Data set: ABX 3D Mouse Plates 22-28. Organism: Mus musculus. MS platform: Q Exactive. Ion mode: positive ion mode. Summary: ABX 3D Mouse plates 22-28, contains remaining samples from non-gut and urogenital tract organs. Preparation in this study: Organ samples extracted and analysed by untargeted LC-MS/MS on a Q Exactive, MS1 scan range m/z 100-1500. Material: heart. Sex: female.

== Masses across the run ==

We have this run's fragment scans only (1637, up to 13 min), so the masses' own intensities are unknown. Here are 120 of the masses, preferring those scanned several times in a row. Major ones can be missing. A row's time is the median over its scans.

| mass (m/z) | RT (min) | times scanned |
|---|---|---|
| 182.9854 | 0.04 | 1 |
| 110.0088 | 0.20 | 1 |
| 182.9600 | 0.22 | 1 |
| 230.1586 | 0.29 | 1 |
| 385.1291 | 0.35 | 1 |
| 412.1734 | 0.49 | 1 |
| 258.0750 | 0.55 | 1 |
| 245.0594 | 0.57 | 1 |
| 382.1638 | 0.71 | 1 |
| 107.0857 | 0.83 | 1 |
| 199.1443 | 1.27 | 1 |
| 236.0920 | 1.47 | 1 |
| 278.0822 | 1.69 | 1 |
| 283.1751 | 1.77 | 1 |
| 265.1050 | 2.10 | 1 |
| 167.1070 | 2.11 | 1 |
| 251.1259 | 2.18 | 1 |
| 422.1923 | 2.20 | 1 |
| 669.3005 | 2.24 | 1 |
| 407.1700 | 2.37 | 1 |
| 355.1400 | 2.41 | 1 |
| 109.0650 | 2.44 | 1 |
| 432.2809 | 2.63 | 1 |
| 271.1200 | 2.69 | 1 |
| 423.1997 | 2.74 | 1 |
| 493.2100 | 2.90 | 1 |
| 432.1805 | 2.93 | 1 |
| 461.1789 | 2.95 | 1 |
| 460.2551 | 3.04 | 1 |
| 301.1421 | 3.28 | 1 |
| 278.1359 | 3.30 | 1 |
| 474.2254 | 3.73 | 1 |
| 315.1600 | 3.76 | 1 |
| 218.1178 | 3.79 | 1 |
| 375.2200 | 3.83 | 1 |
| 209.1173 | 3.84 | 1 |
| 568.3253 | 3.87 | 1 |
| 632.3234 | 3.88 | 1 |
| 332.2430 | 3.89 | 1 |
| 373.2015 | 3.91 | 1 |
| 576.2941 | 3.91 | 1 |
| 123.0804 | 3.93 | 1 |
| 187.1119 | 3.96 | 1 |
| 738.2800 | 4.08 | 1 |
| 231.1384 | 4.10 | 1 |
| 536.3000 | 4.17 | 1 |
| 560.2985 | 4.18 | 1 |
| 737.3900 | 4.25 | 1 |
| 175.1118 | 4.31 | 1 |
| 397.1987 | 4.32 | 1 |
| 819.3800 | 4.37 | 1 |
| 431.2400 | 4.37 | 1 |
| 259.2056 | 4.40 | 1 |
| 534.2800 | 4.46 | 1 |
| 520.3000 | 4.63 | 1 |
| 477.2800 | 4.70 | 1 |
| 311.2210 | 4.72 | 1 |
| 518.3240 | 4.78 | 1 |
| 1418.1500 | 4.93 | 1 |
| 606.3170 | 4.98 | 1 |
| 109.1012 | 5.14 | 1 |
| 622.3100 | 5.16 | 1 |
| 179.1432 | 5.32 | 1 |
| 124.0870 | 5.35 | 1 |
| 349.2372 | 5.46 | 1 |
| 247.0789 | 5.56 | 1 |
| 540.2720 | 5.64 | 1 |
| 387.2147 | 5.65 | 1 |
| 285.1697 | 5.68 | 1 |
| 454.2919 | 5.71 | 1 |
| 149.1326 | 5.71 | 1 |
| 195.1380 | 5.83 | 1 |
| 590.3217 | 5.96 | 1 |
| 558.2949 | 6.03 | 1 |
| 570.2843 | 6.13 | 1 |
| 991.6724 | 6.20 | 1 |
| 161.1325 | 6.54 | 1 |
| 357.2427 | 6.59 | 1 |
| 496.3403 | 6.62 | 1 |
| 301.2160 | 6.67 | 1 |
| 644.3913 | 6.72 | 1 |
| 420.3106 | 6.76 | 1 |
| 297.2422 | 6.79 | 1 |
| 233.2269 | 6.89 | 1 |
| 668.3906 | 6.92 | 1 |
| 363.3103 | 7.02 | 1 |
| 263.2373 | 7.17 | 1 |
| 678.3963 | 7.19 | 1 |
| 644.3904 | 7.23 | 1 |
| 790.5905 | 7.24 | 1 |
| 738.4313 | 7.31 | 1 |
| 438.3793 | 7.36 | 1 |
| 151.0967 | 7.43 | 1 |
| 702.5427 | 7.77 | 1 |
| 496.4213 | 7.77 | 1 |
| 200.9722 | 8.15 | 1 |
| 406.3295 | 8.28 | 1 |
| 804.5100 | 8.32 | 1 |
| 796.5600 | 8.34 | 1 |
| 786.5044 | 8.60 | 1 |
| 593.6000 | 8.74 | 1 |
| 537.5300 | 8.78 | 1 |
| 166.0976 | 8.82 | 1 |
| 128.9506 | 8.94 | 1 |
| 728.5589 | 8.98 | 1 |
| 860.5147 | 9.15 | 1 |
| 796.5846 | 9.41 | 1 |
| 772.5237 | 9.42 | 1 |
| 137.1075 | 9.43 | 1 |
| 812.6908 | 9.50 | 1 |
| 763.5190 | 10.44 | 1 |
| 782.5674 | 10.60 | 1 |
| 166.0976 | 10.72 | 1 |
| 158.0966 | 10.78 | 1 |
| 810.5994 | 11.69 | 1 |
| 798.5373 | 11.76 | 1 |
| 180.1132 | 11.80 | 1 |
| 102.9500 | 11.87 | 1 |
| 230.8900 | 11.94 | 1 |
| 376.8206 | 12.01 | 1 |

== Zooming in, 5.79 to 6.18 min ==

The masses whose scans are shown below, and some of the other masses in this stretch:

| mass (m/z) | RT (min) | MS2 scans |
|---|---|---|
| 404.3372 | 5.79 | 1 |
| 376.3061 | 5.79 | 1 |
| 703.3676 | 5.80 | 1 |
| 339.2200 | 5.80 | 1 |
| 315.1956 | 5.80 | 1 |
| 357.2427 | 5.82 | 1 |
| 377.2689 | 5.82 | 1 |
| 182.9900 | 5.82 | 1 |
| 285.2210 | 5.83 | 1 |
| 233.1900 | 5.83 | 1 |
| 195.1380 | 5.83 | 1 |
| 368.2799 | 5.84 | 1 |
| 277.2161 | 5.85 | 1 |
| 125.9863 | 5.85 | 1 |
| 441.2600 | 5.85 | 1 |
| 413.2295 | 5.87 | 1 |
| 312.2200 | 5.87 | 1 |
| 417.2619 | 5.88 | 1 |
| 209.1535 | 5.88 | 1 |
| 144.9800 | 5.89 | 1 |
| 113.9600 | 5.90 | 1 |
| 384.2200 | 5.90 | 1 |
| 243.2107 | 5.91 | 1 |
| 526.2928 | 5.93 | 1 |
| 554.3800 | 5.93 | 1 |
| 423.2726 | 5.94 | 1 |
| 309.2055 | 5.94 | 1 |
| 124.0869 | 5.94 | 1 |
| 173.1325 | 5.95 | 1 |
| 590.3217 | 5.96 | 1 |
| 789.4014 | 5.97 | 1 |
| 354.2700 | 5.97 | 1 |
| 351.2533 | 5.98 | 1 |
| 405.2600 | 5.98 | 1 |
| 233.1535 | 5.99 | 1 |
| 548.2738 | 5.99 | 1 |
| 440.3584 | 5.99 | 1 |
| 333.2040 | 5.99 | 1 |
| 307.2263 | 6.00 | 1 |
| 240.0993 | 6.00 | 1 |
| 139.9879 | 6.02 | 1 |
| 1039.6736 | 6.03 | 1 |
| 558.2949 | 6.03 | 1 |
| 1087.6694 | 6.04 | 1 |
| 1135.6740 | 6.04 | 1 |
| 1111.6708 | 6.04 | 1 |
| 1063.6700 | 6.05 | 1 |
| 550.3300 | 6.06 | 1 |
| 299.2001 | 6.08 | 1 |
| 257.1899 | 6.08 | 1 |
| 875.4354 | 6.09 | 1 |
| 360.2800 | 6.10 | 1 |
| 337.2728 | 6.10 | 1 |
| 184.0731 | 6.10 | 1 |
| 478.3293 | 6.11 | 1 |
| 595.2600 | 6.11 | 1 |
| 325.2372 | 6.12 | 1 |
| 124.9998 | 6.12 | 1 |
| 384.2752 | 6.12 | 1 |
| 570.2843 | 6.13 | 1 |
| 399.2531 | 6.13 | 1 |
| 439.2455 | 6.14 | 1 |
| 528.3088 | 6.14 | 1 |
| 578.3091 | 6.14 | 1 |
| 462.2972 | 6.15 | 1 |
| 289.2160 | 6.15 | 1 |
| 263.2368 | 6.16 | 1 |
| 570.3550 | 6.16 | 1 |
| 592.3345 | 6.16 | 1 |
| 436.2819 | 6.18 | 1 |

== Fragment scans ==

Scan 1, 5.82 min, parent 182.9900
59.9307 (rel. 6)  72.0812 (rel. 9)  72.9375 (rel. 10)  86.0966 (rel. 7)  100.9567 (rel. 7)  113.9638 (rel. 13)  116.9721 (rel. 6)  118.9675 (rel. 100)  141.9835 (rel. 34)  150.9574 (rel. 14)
Reads as inorganic or metal-containing ion.

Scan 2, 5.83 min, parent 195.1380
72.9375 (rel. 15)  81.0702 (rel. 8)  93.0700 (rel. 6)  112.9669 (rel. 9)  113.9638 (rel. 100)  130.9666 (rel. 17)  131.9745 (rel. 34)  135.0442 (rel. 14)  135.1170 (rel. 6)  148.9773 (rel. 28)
Ion C12H19O2+, likely [M+H]+ of C12H18O2; structure open. Some main peaks are unassigned, so the spectrum may be mixed.

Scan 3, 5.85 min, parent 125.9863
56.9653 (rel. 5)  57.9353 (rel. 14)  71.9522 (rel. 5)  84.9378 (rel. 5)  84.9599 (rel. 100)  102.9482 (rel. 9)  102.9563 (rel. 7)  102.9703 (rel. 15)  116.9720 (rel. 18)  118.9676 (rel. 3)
Reads as inorganic or metal-containing ion.

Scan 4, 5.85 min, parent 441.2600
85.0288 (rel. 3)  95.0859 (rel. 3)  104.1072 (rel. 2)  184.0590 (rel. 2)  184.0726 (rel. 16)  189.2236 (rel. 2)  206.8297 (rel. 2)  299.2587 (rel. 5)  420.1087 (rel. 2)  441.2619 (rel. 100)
Fragments with one fitting formula: 104.1072 C5H14NO+, 95.0859 C7H11+, 85.0288 C4H5O2+. Ranked ion formulas (unconfirmed): C22H37N2O7+ 0.24.

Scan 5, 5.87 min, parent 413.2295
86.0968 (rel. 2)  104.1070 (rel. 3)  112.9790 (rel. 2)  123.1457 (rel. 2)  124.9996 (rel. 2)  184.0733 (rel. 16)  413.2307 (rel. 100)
Fragments with one fitting formula: 104.1070 C5H14NO+, 86.0968 C5H12N+.

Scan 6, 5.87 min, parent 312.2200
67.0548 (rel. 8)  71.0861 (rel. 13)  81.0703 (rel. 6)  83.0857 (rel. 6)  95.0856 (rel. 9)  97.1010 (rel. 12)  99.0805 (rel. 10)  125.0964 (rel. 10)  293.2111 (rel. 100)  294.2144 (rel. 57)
Fragments with one fitting formula: 99.0805 C6H11O+, 97.1010 C7H13+, 95.0856 C7H11+, 83.0857 C6H11+, 81.0703 C6H9+, 71.0861 C5H11+, 67.0548 C5H7+.

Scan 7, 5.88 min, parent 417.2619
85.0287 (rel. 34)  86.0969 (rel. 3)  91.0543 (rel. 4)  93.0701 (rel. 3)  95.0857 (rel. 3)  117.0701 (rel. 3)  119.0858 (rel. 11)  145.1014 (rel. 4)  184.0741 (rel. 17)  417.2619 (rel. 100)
Fragments with one fitting formula: 145.1014 C11H13+, 119.0858 C9H11+, 117.0701 C9H9+, 95.0857 C7H11+, 93.0701 C7H9+, 91.0543 C7H7+, 86.0969 C5H12N+, 85.0287 C4H5O2+.

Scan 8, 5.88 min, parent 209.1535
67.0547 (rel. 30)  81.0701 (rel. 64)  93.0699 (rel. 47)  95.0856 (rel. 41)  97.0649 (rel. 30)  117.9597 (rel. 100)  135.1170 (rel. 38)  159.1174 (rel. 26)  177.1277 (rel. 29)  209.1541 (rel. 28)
Ion formula C13H21O2+; adduct and structure open. This scan alone may not settle the call.
Fragment ions:
- 209.1541: C13H21O2+ precursor
- 177.1277: C12H17O+ loss of CH4O
- 159.1174: C12H15+
- 135.1170: C10H15+ loss of C3H6O2
- 97.0649: C6H9O+
- 95.0856: C7H11+
- 93.0699: C7H9+
- 81.0701: C6H9+
- 67.0547: C5H7+

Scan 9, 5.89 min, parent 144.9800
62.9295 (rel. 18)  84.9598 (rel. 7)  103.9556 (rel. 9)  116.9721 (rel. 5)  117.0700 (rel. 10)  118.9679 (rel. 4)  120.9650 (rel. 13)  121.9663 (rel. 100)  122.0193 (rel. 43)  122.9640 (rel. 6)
Reads as inorganic or metal-containing ion.

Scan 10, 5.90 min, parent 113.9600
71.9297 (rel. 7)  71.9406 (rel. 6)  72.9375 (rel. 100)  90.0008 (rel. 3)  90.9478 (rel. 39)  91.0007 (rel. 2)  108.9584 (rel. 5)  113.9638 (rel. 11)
Reads as inorganic or metal-containing ion.

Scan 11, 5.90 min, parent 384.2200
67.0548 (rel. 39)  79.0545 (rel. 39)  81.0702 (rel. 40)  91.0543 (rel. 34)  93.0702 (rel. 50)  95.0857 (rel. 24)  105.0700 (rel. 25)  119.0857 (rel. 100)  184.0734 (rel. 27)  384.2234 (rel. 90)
Best ion formula, uncertain: C20H34NO4S+.
Fragment ions:
- 384.2234: C20H34NO4S+ precursor
- 119.0857: C9H11+
- 105.0700: C8H9+
- 95.0857: C7H11+
- 93.0702: C7H9+
- 91.0543: C7H7+
- 81.0702: C6H9+
- 79.0545: C6H7+
- 67.0548: C5H7+

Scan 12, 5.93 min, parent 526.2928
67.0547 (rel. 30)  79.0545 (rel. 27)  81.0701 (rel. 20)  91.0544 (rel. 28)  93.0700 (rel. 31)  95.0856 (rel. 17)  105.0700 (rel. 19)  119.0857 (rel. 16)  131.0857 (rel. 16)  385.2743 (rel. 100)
LPE 22:6, C27H44NO7P, [M+H]+; lysophosphatidylethanolamine by its class-specific fragments.
Fragment ions:
- 385.2743: C25H37O3+
- 131.0857: C10H11+
- 119.0857: C9H11+
- 105.0700: C8H9+
- 95.0856: C7H11+
- 93.0700: C7H9+
- 91.0544: C7H7+
- 81.0701: C6H9+
- 79.0545: C6H7+
- 67.0547: C5H7+

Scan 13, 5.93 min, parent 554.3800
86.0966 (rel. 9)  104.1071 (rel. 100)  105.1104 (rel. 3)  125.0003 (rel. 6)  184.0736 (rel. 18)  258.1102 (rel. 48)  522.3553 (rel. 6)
A weak lead: LPC 19:0;O, C27H56NO8P, [M+H]+.
Fragment ions:
- 522.3553: C26H53NO7P+ loss of CH4O
- 258.1102: C8H21NO6P+
- 184.0736: C5H15NO4P+
- 125.0003: C2H6O4P+
- 104.1071: C5H14NO+
- 86.0966: C5H12N+

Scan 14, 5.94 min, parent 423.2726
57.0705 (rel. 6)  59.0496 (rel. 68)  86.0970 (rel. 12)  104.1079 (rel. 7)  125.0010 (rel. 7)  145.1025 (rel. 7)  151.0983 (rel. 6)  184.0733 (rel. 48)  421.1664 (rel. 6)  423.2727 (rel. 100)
Fragments with one fitting formula: 104.1079 C5H14NO+, 86.0970 C5H12N+, 59.0496 C3H7O+, 57.0705 C4H9+.

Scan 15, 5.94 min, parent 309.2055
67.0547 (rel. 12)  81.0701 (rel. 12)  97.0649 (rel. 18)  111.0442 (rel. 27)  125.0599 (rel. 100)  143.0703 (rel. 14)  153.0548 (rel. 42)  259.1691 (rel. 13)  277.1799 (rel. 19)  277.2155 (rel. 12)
Best ion formula, uncertain: C18H29O4+.
Fragment ions:
- 277.1799: C17H25O3+ loss of CH4O
- 259.1691: C17H23O2+
- 153.0548: C8H9O3+
- 143.0703: C7H11O3+
- 125.0599: C7H9O2+
- 111.0442: C6H7O2+
- 97.0649: C6H9O+
- 81.0701: C6H9+
- 67.0547: C5H7+

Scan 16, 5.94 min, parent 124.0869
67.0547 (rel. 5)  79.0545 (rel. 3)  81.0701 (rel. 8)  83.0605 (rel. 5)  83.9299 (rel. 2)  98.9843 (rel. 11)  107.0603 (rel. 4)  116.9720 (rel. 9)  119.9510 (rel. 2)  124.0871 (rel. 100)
Ion formula C6H10N3+; adduct and structure open.

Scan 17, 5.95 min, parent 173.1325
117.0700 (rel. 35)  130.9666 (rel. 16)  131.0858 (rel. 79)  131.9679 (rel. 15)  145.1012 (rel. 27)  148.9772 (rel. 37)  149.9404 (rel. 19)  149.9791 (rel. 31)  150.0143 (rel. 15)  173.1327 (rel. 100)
Ion formula C13H17+; adduct and structure open. This scan alone may not settle the call.

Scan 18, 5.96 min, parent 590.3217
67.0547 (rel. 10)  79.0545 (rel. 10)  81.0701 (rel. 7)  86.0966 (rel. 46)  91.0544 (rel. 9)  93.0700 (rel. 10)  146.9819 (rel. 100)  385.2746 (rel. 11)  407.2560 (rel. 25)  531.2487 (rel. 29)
A weak lead: LPC 22:6, C30H50NO7P, [M+Na]+.
Fragment ions:
- 531.2487: C27H41NaO7P+ loss of C3H9N
- 385.2746: C25H37O3+
- 146.9819: C2H5NaO4P+
- 93.0700: C7H9+
- 91.0544: C7H7+
- 86.0966: C5H12N+
- 81.0701: C6H9+
- 79.0545: C6H7+
- 67.0547: C5H7+

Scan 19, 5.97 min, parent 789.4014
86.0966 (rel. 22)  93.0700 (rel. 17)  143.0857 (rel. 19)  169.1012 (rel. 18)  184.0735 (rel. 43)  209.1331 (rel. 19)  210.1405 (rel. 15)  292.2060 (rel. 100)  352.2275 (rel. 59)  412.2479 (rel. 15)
Fragments with one fitting formula: 169.1012 C13H13+, 143.0857 C11H11+, 93.0700 C7H9+, 86.0966 C5H12N+.

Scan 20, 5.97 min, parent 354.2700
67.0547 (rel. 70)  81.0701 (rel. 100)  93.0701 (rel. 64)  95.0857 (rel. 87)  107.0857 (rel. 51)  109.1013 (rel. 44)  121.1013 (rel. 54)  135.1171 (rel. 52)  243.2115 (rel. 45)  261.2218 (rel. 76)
Fragments with one fitting formula: 135.1171 C10H15+, 121.1013 C9H13+, 109.1013 C8H13+, 107.0857 C8H11+, 95.0857 C7H11+, 93.0701 C7H9+, 81.0701 C6H9+, 67.0547 C5H7+.

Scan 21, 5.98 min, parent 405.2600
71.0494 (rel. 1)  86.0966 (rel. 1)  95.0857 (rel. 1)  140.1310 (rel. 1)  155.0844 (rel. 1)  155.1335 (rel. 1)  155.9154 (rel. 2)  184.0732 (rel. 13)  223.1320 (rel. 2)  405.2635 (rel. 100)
Fragments with one fitting formula: 95.0857 C7H11+, 86.0966 C5H12N+, 71.0494 C4H7O+.

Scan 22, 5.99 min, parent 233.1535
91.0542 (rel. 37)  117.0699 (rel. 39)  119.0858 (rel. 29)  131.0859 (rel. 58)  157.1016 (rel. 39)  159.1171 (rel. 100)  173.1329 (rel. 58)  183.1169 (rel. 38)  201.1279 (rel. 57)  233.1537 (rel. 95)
Ion formula C15H21O2+; adduct and structure open.
Fragment ions:
- 233.1537: C15H21O2+ precursor
- 201.1279: C14H17O+ loss of CH4O
- 183.1169: C14H15+
- 173.1329: C13H17+ loss of C2H4O2
- 159.1171: C12H15+ loss of C3H6O2
- 157.1016: C12H13+ loss of C3H8O2
- 131.0859: C10H11+
- 119.0858: C9H11+
- 117.0699: C9H9+
- 91.0542: C7H7+

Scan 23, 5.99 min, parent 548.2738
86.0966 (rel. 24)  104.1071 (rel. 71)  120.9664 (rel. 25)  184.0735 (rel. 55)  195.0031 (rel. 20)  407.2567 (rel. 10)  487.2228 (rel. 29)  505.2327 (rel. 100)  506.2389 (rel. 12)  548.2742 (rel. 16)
Elutes with scan 12, and together they fit one molecule, C27H44NO7P, as [M+H]+ there and [M+Na]+ here. The ion is then C27H44NNaO7P+.
Fragment ions:
- 548.2742: C27H44NNaO7P+ precursor
- 505.2327: C25H39NaO7P+ loss of C2H5N
- 487.2228: C25H37NaO6P+ loss of C2H7NO
- 195.0031: C3H9NaO6P+
- 104.1071: C5H14NO+
- 86.0966: C5H12N+

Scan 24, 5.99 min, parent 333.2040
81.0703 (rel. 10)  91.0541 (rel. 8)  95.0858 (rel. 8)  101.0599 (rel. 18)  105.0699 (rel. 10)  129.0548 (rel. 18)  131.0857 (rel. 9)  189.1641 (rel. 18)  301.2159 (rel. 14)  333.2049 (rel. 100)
Fragments with one fitting formula: 131.0857 C10H11+, 129.0548 C6H9O3+, 105.0699 C8H9+, 101.0599 C5H9O2+, 95.0858 C7H11+, 91.0541 C7H7+, 81.0703 C6H9+. Ranked ion formulas (unconfirmed): C18H30NaO4+ 0.24.

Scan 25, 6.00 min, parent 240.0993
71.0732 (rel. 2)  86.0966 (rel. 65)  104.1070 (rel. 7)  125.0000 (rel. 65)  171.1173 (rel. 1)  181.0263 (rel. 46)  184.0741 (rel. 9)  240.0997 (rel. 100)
Tentatively C[N+](C)(C)CCOP(=O)(O)OCCC=O or a related isomer (C8H19NO5P, [M]+). Class: Organic phosphoric acids and derivatives.
Fragment ions:
- 240.0997: C8H19NO5P+ precursor
- 184.0741: C5H15NO4P+ loss of C3H4O
- 181.0263: C5H10O5P+ loss of C3H9N
- 125.0000: C2H6O4P+
- 104.1070: C5H14NO+
- 86.0966: C5H12N+

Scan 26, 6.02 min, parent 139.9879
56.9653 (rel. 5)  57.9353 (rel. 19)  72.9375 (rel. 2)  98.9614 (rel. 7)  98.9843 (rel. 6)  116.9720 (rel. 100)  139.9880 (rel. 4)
Reads as inorganic or metal-containing ion.

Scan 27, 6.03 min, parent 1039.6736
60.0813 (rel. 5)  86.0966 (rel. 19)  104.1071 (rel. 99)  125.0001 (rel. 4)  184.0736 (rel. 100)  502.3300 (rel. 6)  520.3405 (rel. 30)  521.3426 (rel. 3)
Best ion formula, uncertain: C52H101N2O14P2+. Class: Glycerophospholipids.
Fragment ions:
- 184.0736: C5H15NO4P+
- 125.0001: C2H6O4P+
- 104.1071: C5H14NO+
- 86.0966: C5H12N+
- 60.0813: C3H10N+

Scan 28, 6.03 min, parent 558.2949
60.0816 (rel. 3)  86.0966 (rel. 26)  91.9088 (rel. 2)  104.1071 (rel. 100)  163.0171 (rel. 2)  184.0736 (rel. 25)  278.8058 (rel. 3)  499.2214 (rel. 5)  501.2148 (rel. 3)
A weak lead: LPC 18:2, C26H50NO7P, [M+K]+.
Fragment ions:
- 499.2214: C23H41KO7P+ loss of C3H9N
- 104.1071: C5H14NO+
- 86.0966: C5H12N+

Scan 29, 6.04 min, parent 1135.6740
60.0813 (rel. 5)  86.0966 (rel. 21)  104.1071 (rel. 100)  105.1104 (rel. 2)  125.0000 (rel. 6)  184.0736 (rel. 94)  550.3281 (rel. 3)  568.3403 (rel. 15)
Best ion formula, uncertain: C60H101N2O14P2+. Class: Glycerophospholipids.
Fragment ions:
- 184.0736: C5H15NO4P+
- 125.0000: C2H6O4P+
- 104.1071: C5H14NO+
- 86.0966: C5H12N+
- 60.0813: C3H10N+

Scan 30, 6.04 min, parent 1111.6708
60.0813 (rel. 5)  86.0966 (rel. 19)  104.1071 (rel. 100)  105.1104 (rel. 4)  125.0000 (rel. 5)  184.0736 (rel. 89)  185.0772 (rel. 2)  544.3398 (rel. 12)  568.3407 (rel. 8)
Fragments with one fitting formula: 104.1071 C5H14NO+, 86.0966 C5H12N+, 60.0813 C3H10N+.

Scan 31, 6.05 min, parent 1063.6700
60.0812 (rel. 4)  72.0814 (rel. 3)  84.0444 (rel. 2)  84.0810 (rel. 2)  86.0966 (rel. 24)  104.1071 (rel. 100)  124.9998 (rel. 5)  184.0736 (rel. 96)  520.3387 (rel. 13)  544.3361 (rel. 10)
Fragments with one fitting formula: 104.1071 C5H14NO+, 86.0966 C5H12N+.

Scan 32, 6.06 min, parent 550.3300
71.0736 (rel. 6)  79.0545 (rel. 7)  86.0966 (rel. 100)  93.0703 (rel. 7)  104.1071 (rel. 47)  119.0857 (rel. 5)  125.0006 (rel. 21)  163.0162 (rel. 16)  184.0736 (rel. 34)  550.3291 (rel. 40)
Best ion formula, uncertain: C30H49NO6P+. Class: Glycerophospholipids.
Structure candidates for C30H49NO6P [M]+, most likely first:
- CCC=CCC=CCC=CCC=CCC=CCC=CCCC(=O)OCC1COP(=O)(OCC[N+](C)(C)C)O1 (in silico), p=0.09
- other, p=0.91
Fragment ions:
- 550.3291: C30H49NO6P+ precursor
- 184.0736: C5H15NO4P+
- 163.0162: C5H8O4P+
- 125.0006: C2H6O4P+
- 119.0857: C9H11+
- 104.1071: C5H14NO+
- 93.0703: C7H9+
- 86.0966: C5H12N+
- 79.0545: C6H7+

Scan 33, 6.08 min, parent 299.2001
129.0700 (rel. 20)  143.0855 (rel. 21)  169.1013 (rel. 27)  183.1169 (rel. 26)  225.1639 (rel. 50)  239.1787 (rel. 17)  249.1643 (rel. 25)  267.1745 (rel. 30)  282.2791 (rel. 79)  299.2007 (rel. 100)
Ion formula C20H27O2+; adduct and structure open. This scan alone may not settle the call.
Fragment ions:
- 299.2007: C20H27O2+ precursor
- 267.1745: C19H23O+ loss of CH4O
- 249.1643: C19H21+
- 239.1787: C18H23+ loss of C2H4O2
- 225.1639: C17H21+ loss of C3H6O2
- 183.1169: C14H15+
- 169.1013: C13H13+
- 143.0855: C11H11+
- 129.0700: C10H9+

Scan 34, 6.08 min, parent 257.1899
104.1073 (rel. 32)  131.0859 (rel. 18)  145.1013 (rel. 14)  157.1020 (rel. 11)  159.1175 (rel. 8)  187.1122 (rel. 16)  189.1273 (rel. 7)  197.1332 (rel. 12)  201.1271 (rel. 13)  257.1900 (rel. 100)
Losses from the precursor: C4H8 to 201.1271, C5H8 to 189.1273. Fragments with one fitting formula: 159.1175 C12H15+, 157.1020 C12H13+, 145.1013 C11H13+, 131.0859 C10H11+.

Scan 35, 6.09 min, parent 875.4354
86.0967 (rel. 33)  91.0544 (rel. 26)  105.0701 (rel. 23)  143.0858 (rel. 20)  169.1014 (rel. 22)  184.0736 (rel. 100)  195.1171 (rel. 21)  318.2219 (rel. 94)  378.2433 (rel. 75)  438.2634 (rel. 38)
Fragments with one fitting formula: 169.1014 C13H13+, 143.0858 C11H11+, 105.0701 C8H9+, 91.0544 C7H7+, 86.0967 C5H12N+.

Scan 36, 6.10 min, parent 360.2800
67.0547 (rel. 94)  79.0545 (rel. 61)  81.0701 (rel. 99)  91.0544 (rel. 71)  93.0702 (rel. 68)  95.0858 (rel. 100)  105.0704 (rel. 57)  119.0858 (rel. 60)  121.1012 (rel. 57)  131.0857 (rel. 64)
Fragments with one fitting formula: 131.0857 C10H11+, 121.1012 C9H13+, 119.0858 C9H11+, 105.0704 C8H9+, 95.0858 C7H11+, 93.0702 C7H9+, 91.0544 C7H7+, 81.0701 C6H9+, 79.0545 C6H7+, 67.0547 C5H7+.

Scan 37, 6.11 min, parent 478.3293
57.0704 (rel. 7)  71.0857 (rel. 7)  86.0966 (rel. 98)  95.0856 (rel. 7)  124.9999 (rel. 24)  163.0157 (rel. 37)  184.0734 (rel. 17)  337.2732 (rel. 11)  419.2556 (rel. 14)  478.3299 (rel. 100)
Likely the lipid LPC 16:0 (C24H50NO7P, [M+H-H2O]+).
Fragment ions:
- 478.3299: C24H49NO6P+ precursor
- 419.2556: C21H40O6P+ loss of C3H9N
- 337.2732: C21H37O3+
- 184.0734: C5H15NO4P+
- 163.0157: C5H8O4P+
- 124.9999: C2H6O4P+
- 95.0856: C7H11+
- 86.0966: C5H12N+
- 71.0857: C5H11+
- 57.0704: C4H9+

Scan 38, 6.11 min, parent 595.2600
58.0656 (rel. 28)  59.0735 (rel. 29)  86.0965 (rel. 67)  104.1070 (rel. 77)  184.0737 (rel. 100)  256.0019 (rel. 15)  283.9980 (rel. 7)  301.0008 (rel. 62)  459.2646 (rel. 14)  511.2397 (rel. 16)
Fragments with one fitting formula: 104.1070 C5H14NO+, 86.0965 C5H12N+, 58.0656 C3H8N+.

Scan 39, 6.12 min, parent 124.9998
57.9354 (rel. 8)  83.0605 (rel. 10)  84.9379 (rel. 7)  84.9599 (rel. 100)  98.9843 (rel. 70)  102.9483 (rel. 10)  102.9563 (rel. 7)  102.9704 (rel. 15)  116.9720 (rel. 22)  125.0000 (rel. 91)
Ion formula C2H6O4P+; adduct and structure open. Possibly formed in the source.

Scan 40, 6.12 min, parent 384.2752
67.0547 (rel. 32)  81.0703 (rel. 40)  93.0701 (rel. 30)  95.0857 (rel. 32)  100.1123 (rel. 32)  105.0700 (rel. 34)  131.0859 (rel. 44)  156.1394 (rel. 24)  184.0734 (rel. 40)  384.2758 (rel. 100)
Fragments with one fitting formula: 131.0859 C10H11+, 105.0700 C8H9+, 100.1123 C6H14N+, 95.0857 C7H11+, 93.0701 C7H9+, 81.0703 C6H9+, 67.0547 C5H7+.

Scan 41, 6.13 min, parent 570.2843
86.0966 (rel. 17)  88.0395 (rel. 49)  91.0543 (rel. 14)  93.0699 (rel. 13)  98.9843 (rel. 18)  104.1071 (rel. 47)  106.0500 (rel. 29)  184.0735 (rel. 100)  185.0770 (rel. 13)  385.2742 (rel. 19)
A weak lead: LPS 22:6, C28H44NO9P, [M+H]+.
Fragment ions:
- 385.2742: C25H37O3+
- 184.0735: C5H15NO4P+
- 106.0500: C3H8NO3+
- 104.1071: C5H14NO+
- 98.9843: H4O4P+
- 93.0699: C7H9+
- 91.0543: C7H7+
- 88.0395: C3H6NO2+
- 86.0966: C5H12N+

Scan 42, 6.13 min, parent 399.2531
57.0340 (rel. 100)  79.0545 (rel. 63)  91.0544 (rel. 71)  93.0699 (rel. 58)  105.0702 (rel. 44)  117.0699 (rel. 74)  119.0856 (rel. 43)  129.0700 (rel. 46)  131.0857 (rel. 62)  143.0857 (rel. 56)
Ion formula C25H35O4+; adduct and structure open.
Fragment ions:
- 143.0857: C11H11+
- 131.0857: C10H11+
- 129.0700: C10H9+
- 119.0856: C9H11+
- 117.0699: C9H9+
- 105.0702: C8H9+
- 93.0699: C7H9+
- 91.0544: C7H7+
- 79.0545: C6H7+
- 57.0340: C3H5O+

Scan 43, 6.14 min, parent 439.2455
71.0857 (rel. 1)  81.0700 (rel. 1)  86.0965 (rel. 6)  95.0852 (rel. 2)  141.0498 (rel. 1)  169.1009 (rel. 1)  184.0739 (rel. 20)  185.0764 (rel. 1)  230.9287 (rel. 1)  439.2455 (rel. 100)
Fragments with one fitting formula: 169.1009 C13H13+, 95.0852 C7H11+, 86.0965 C5H12N+, 81.0700 C6H9+, 71.0857 C5H11+.

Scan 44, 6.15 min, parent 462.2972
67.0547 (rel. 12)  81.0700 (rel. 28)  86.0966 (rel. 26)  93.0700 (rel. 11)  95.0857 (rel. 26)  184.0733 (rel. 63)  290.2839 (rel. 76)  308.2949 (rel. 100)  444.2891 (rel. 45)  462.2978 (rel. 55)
Ion formula C23H45NO6P+; adduct and structure open. Class: Glycerophospholipids.
Fragment ions:
- 462.2978: C23H45NO6P+ precursor
- 444.2891: C23H43NO5P+ loss of H2O
- 308.2949: C20H38NO+
- 290.2839: C20H36N+
- 184.0733: C5H15NO4P+
- 95.0857: C7H11+
- 93.0700: C7H9+
- 86.0966: C5H12N+
- 81.0700: C6H9+
- 67.0547: C5H7+

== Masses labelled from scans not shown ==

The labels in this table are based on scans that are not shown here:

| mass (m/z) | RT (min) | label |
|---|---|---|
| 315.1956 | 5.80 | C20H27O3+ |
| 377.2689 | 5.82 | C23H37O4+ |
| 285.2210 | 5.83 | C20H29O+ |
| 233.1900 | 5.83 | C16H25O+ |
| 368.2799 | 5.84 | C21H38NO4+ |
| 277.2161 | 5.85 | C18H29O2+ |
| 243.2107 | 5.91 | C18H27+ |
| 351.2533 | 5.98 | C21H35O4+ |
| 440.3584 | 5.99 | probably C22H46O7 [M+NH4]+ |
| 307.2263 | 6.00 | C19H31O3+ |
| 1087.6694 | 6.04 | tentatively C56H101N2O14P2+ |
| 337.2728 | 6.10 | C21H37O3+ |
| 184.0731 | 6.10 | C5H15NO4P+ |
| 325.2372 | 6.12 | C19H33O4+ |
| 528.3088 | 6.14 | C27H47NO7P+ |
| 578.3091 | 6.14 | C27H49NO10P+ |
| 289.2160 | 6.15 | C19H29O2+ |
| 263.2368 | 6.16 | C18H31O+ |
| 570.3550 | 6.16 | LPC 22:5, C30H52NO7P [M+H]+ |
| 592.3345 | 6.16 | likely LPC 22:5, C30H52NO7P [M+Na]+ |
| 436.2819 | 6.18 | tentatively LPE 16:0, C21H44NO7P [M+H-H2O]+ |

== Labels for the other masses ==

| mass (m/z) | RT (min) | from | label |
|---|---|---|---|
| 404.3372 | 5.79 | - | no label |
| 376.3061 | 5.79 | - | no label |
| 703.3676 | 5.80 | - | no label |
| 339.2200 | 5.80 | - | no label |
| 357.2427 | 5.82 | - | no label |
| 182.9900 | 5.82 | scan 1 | probably an inorganic or metal-containing ion |
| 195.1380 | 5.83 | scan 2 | probably C12H18O2 [M+H]+ (the spectrum may be mixed) |
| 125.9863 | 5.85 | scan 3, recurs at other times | probably an inorganic or metal-containing ion (perhaps background, or a peak's tail) |
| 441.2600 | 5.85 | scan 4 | no label |
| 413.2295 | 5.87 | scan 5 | no label |
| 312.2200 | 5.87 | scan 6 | no label |
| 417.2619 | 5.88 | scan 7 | no label |
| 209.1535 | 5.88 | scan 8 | probably C13H21O2+ |
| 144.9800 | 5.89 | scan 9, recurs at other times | probably an inorganic or metal-containing ion (perhaps background, or a peak's tail) |
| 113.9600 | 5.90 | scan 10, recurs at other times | probably an inorganic or metal-containing ion (perhaps background, or a peak's tail) |
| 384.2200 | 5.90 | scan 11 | tentatively C20H34NO4S+ |
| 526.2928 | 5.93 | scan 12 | LPE 22:6, C27H44NO7P [M+H]+ |
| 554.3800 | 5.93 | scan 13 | tentatively LPC 19:0;O, C27H56NO8P [M+H]+ |
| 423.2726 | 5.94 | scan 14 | no label |
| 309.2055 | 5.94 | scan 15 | tentatively C18H29O4+ |
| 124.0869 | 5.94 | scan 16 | probably C6H10N3+ |
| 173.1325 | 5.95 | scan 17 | probably C13H17+ |
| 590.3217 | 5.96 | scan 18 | tentatively LPC 22:6, C30H50NO7P [M+Na]+ |
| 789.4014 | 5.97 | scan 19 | no label |
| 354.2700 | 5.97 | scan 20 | no label |
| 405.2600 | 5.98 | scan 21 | no label |
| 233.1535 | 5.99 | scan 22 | C15H21O2+ |
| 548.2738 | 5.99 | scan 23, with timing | probably [M+Na]+ of the molecule that gives 526.2928 (LPE 22:6) |
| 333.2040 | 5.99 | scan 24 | no label |
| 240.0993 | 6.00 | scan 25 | tentatively C[N+](C)(C)CCOP(=O)(O)OCCC=O or an isomer, C8H19NO5P [M]+ |
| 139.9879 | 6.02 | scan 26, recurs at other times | probably an inorganic or metal-containing ion (perhaps background, or a peak's tail) |
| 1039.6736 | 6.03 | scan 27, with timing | probably [2M+H]+ of the molecule that gives 558.2949 (tentatively LPC 18:2) |
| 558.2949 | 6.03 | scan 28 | tentatively LPC 18:2, C26H50NO7P [M+K]+ |
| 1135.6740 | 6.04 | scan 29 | tentatively C60H101N2O14P2+ |
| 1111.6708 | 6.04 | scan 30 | no label |
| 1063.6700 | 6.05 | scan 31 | no label |
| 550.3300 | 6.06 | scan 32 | tentatively C30H49NO6P+ |
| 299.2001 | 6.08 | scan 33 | probably C20H27O2+ |
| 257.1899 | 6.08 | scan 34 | no label |
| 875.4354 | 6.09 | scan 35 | no label |
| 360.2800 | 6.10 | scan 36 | no label |
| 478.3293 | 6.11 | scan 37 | likely LPC 16:0, C24H50NO7P [M+H-H2O]+ |
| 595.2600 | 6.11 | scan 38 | no label |
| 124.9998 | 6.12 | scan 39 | probably C2H6O4P+ |
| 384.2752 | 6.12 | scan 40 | no label |
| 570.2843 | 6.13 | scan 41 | tentatively LPS 22:6, C28H44NO9P [M+H]+ |
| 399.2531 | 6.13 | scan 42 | C25H35O4+ |
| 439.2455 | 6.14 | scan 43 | no label |
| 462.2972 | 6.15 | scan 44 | C23H45NO6P+ |

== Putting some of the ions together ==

- At 5.93 min, 2 masses probably come from one molecule, LPE 22:6 (C27H44NO7P): 526.2928 [M+H]+ and 548.2738 [M+Na]+.
- At 6.03 min, 2 masses probably come from one molecule, tentatively LPC 18:2 (C26H50NO7P): 558.2949 [M+K]+ and 1039.6736 [2M+H]+.